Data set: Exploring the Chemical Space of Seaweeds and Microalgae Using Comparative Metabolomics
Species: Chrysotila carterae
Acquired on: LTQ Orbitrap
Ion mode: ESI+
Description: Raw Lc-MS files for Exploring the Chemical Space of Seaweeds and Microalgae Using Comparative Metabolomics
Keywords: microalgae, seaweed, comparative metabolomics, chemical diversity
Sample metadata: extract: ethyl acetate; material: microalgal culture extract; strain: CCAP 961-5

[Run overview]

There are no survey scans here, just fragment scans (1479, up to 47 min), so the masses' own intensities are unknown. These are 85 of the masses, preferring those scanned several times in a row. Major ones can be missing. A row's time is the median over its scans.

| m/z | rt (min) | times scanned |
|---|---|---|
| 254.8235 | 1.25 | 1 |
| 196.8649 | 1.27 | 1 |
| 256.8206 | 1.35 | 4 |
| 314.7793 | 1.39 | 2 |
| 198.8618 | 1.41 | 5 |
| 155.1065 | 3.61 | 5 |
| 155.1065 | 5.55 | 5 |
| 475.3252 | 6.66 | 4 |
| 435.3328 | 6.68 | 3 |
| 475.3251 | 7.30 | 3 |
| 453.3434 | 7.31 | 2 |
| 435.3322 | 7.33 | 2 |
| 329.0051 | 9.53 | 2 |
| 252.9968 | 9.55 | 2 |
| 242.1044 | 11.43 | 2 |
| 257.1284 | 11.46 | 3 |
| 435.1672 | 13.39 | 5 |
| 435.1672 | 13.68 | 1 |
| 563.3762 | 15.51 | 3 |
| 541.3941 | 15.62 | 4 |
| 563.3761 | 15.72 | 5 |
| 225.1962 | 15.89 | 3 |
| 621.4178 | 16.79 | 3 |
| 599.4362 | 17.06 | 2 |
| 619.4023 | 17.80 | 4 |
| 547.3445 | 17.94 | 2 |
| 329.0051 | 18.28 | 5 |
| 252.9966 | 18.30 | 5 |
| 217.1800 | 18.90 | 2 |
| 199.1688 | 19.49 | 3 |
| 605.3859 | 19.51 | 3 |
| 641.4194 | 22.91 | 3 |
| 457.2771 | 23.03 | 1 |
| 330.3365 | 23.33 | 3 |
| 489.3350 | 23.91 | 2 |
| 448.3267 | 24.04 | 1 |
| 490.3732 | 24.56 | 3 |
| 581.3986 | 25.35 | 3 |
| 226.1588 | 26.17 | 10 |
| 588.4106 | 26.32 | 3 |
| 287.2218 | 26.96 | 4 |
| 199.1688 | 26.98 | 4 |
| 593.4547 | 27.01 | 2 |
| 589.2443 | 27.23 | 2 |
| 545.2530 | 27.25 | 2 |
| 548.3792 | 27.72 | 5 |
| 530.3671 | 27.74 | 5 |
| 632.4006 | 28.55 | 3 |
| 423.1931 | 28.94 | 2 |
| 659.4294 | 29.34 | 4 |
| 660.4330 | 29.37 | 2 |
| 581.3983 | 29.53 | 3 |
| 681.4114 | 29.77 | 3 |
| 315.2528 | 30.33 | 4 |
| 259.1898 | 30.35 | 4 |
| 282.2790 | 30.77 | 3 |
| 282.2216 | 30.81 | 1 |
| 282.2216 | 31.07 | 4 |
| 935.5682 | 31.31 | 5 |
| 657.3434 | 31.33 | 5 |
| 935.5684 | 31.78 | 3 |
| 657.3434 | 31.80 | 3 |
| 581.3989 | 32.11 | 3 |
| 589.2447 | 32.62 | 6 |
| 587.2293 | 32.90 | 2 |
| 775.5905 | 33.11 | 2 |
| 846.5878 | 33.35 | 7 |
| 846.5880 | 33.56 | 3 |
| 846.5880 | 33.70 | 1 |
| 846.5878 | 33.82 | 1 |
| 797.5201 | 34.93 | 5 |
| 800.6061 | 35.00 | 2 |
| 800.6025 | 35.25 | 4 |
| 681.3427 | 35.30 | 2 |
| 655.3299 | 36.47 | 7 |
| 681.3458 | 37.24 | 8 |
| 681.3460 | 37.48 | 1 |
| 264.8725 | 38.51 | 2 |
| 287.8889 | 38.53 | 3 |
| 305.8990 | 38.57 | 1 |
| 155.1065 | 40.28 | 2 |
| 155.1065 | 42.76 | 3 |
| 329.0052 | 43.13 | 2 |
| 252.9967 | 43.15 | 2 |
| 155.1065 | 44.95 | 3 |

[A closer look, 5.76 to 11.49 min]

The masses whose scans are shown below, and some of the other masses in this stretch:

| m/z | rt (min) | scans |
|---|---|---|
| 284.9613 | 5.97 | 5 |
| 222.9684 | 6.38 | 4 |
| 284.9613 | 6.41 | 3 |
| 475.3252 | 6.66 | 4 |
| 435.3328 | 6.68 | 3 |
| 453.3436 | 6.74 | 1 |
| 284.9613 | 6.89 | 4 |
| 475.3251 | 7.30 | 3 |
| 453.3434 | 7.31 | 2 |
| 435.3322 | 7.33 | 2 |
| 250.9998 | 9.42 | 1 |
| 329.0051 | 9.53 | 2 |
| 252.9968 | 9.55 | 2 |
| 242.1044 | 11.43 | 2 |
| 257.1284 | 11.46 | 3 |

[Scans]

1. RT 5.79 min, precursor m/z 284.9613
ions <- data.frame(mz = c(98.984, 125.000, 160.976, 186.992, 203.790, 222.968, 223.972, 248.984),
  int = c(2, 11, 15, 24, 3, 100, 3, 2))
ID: [M+H]+ of Tris(2-chloroethyl) phosphate (C6H12Cl3O4P); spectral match. O=P(OCCCl)(OCCCl)OCCCl.
Fragment ions:
- 248.984 C6H12Cl2O4P+ loss of HCl

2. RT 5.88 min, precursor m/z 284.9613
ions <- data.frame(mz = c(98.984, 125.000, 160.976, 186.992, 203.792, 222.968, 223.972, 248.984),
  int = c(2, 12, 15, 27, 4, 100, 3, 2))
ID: C6H12Cl3O4P, seen as [M+H]+. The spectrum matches Tris(2-chloroethyl) phosphate, O=P(OCCCl)(OCCCl)OCCCl (MSI level 2).
Fragment ions:
- 248.984 C6H12Cl2O4P+ loss of HCl

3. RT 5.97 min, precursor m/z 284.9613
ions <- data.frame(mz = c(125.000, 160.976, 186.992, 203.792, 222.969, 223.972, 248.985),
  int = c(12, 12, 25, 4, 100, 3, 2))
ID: [M+H]+, C6H12Cl3O4P, O=P(OCCCl)(OCCCl)OCCCl, Tris(2-chloroethyl) phosphate [level 2].
Fragment ions:
- 248.985 C6H12Cl2O4P+ loss of HCl

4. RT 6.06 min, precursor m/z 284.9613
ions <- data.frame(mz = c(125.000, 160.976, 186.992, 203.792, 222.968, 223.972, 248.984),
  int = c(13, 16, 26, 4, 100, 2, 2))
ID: C6H12Cl3O4P, seen as [M+H]+. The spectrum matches Tris(2-chloroethyl) phosphate, O=P(OCCCl)(OCCCl)OCCCl (MSI level 2).
Fragment ions:
- 248.984 C6H12Cl2O4P+ loss of HCl

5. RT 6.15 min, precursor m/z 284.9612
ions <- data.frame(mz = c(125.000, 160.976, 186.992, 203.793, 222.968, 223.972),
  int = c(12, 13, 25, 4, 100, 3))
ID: C6H12Cl3O4P, seen as [M+H]+. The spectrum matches Tris(2-chloroethyl) phosphate, O=P(OCCCl)(OCCCl)OCCCl (MSI level 2).

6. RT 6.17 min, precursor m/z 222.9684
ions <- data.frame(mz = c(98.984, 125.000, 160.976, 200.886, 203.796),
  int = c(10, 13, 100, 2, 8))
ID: The ion is C4H10Cl2O4P+. Possibly formed in the source.

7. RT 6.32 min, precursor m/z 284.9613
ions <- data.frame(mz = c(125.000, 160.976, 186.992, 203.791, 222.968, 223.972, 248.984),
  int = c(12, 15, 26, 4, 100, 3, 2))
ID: Neutral formula C6H12Cl3O4P ([M+H]+); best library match Tris(2-chloroethyl) phosphate, SMILES O=P(OCCCl)(OCCCl)OCCCl.
Fragment ions:
- 248.984 C6H12Cl2O4P+ loss of HCl

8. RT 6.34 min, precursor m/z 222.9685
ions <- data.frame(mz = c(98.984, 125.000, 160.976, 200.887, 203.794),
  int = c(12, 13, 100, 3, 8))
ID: The ion is C4H10Cl2O4P+. Possibly formed in the source.

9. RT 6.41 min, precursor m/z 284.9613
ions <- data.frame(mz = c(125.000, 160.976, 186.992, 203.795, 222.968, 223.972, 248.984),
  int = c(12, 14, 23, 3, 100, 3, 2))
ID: C6H12Cl3O4P, seen as [M+H]+. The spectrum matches Tris(2-chloroethyl) phosphate, O=P(OCCCl)(OCCCl)OCCCl (MSI level 2).
Fragment ions:
- 248.984 C6H12Cl2O4P+ loss of HCl

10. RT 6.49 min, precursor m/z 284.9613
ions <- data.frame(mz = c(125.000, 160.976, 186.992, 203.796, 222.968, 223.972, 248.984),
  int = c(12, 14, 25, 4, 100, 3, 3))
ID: C6H12Cl3O4P, seen as [M+H]+. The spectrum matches Tris(2-chloroethyl) phosphate, O=P(OCCCl)(OCCCl)OCCCl (MSI level 2).
Fragment ions:
- 248.984 C6H12Cl2O4P+ loss of HCl

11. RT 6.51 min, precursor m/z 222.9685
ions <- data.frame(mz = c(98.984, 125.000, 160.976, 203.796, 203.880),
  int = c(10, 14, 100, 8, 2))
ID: The ion is C4H10Cl2O4P+. Possibly formed in the source.

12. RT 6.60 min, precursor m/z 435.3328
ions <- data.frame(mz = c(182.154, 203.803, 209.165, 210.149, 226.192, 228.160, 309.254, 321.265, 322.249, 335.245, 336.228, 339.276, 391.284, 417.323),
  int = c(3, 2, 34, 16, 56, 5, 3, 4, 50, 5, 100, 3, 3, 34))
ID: Ion C24H43N4O3+; neutral C24H42N4O3, RDBE 6; structure open.
Fragment ions:
- 209.165 C12H21N2O+
- 210.149 C12H20NO2+
- 226.192 C12H24N3O+
- 228.160 C12H22NO3+
- 321.265 C18H33N4O+
- 322.249 C18H32N3O2+
- 335.245 C18H31N4O2+
- 336.228 C18H30N3O3+ loss of C6H13N
- 417.323 C24H41N4O2+ loss of H2O

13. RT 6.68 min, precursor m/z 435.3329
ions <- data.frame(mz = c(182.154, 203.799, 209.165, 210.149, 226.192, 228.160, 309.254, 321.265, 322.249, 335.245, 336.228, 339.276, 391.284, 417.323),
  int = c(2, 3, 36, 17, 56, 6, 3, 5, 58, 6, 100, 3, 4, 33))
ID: The ion is C24H43N4O3+. Another ion of the same compound would help confirm this.
Fragment ions:
- 209.165 C12H21N2O+
- 210.149 C12H20NO2+
- 226.192 C12H24N3O+
- 228.160 C12H22NO3+
- 321.265 C18H33N4O+
- 322.249 C18H32N3O2+
- 335.245 C18H31N4O2+
- 336.228 C18H30N3O3+ loss of C6H13N
- 417.323 C24H41N4O2+ loss of H2O

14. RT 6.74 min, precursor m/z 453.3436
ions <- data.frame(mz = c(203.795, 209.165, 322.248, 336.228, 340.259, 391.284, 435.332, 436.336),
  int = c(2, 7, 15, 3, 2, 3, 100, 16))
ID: [M+H]+ of C24H44N4O4; best candidate, uncertain: O=C1CCCCCNC(=O)CCCCCNC(=O)CCCCCNC(=O)CCCCCN1. Class: Lactams.
Fragment ions:
- 209.165 C12H21N2O+
- 322.248 C18H32N3O2+
- 435.332 C24H43N4O3+ loss of H2O
Candidates for C24H44N4O4 [M+H]+, with the chance of each:
- 0.64 O=C1CCCCCNC(=O)CCCCCNC(=O)CCCCCNC(=O)CCCCCN1
- 0.36 none of these

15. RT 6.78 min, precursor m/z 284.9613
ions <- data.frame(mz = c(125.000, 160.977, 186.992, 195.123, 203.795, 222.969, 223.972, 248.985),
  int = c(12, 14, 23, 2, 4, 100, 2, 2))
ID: [M+H]+, C6H12Cl3O4P, O=P(OCCCl)(OCCCl)OCCCl, Tris(2-chloroethyl) phosphate [level 2].
Fragment ions:
- 248.985 C6H12Cl2O4P+ loss of HCl

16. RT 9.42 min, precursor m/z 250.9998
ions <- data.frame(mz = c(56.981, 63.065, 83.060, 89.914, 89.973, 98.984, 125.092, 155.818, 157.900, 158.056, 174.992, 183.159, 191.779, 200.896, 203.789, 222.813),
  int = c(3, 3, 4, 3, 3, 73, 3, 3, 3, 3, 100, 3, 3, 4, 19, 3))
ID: The ion is C6H14Cl2O4P+. Possibly formed in the source.

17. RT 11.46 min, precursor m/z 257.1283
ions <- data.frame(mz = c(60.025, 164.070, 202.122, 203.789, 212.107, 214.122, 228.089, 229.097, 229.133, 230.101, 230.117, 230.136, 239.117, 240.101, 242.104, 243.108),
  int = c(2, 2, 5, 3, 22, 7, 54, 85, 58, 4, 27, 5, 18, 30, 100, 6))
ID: The ion is C15H17N2O2+.
Fragment ions:
- 202.122 C13H16NO+ loss of C2HNO
- 212.107 C14H14NO+ loss of CH3NO
- 214.122 C14H16NO+ loss of HNCO
- 228.089 C13H12N2O2+•
- 229.097 C13H13N2O2+ loss of C2H4
- 229.133 C14H17N2O+ loss of CO
- 230.117 C14H16NO2+ loss of HCN
- 239.117 C15H15N2O+ loss of H2O
- 240.101 C15H14NO2+ loss of NH3
- 242.104 C14H14N2O2+•

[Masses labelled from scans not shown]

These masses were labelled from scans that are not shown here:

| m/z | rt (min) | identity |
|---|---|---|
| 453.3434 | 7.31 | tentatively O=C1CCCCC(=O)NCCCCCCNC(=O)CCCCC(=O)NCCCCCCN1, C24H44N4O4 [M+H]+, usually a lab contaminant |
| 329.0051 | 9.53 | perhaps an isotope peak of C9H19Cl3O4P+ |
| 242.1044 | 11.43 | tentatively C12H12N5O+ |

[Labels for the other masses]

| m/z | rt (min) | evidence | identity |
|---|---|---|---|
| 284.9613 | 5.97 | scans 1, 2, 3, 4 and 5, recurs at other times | putatively Tris(2-chloroethyl) phosphate, C6H12Cl3O4P [M+H]+, usually a lab contaminant (perhaps background, or a peak's tail) |
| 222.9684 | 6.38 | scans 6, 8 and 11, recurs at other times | probably C4H10Cl2O4P+ (perhaps background, or a peak's tail) |
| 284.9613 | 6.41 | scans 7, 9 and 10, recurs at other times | putatively Tris(2-chloroethyl) phosphate, C6H12Cl3O4P [M+H]+, usually a lab contaminant (perhaps background, or a peak's tail) |
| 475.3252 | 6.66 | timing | probably [M+Na]+ of the molecule that gives 453.3436 (tentatively O=C1CCCCCNC(=O)CCCCCNC(=O)CCCCCNC(=O)CCCCCN1), usually a lab contaminant |
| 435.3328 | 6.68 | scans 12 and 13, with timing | probably [M+H-H2O]+ of the molecule that gives 453.3436 (tentatively O=C1CCCCCNC(=O)CCCCCNC(=O)CCCCCNC(=O)CCCCCN1), usually a lab contaminant |
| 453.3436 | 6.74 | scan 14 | tentatively O=C1CCCCCNC(=O)CCCCCNC(=O)CCCCCNC(=O)CCCCCN1, C24H44N4O4 [M+H]+, usually a lab contaminant |
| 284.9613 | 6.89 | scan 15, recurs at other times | putatively Tris(2-chloroethyl) phosphate, C6H12Cl3O4P [M+H]+, usually a lab contaminant (perhaps background, or a peak's tail) |
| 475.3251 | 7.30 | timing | probably [M+Na]+ of the molecule that gives 453.3434 (tentatively O=C1CCCCC(=O)NCCCCCCNC(=O)CCCCC(=O)NCCCCCCN1), usually a lab contaminant |
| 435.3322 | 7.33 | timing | probably [M+H-H2O]+ of the molecule that gives 453.3434 (tentatively O=C1CCCCC(=O)NCCCCCCNC(=O)CCCCC(=O)NCCCCCCN1), usually a lab contaminant |
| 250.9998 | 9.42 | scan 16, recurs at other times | probably C6H14Cl2O4P+ (perhaps background, or a peak's tail) |
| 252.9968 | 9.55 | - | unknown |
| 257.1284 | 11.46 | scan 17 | C15H17N2O2+ |

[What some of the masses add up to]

- At 6.74 min, 3 masses probably come from one molecule, tentatively O=C1CCCCCNC(=O)CCCCCNC(=O)CCCCCNC(=O)CCCCCN1 (C24H44N4O4), usually a lab contaminant: 453.3436 [M+H]+, 475.3252 [M+Na]+ and 435.3328 [M+H-H2O]+.
- At 7.31 min, 3 masses probably come from one molecule, tentatively O=C1CCCCC(=O)NCCCCCCNC(=O)CCCCC(=O)NCCCCCCN1 (C24H44N4O4), usually a lab contaminant: 453.3434 [M+H]+, 475.3251 [M+Na]+ and 435.3322 [M+H-H2O]+.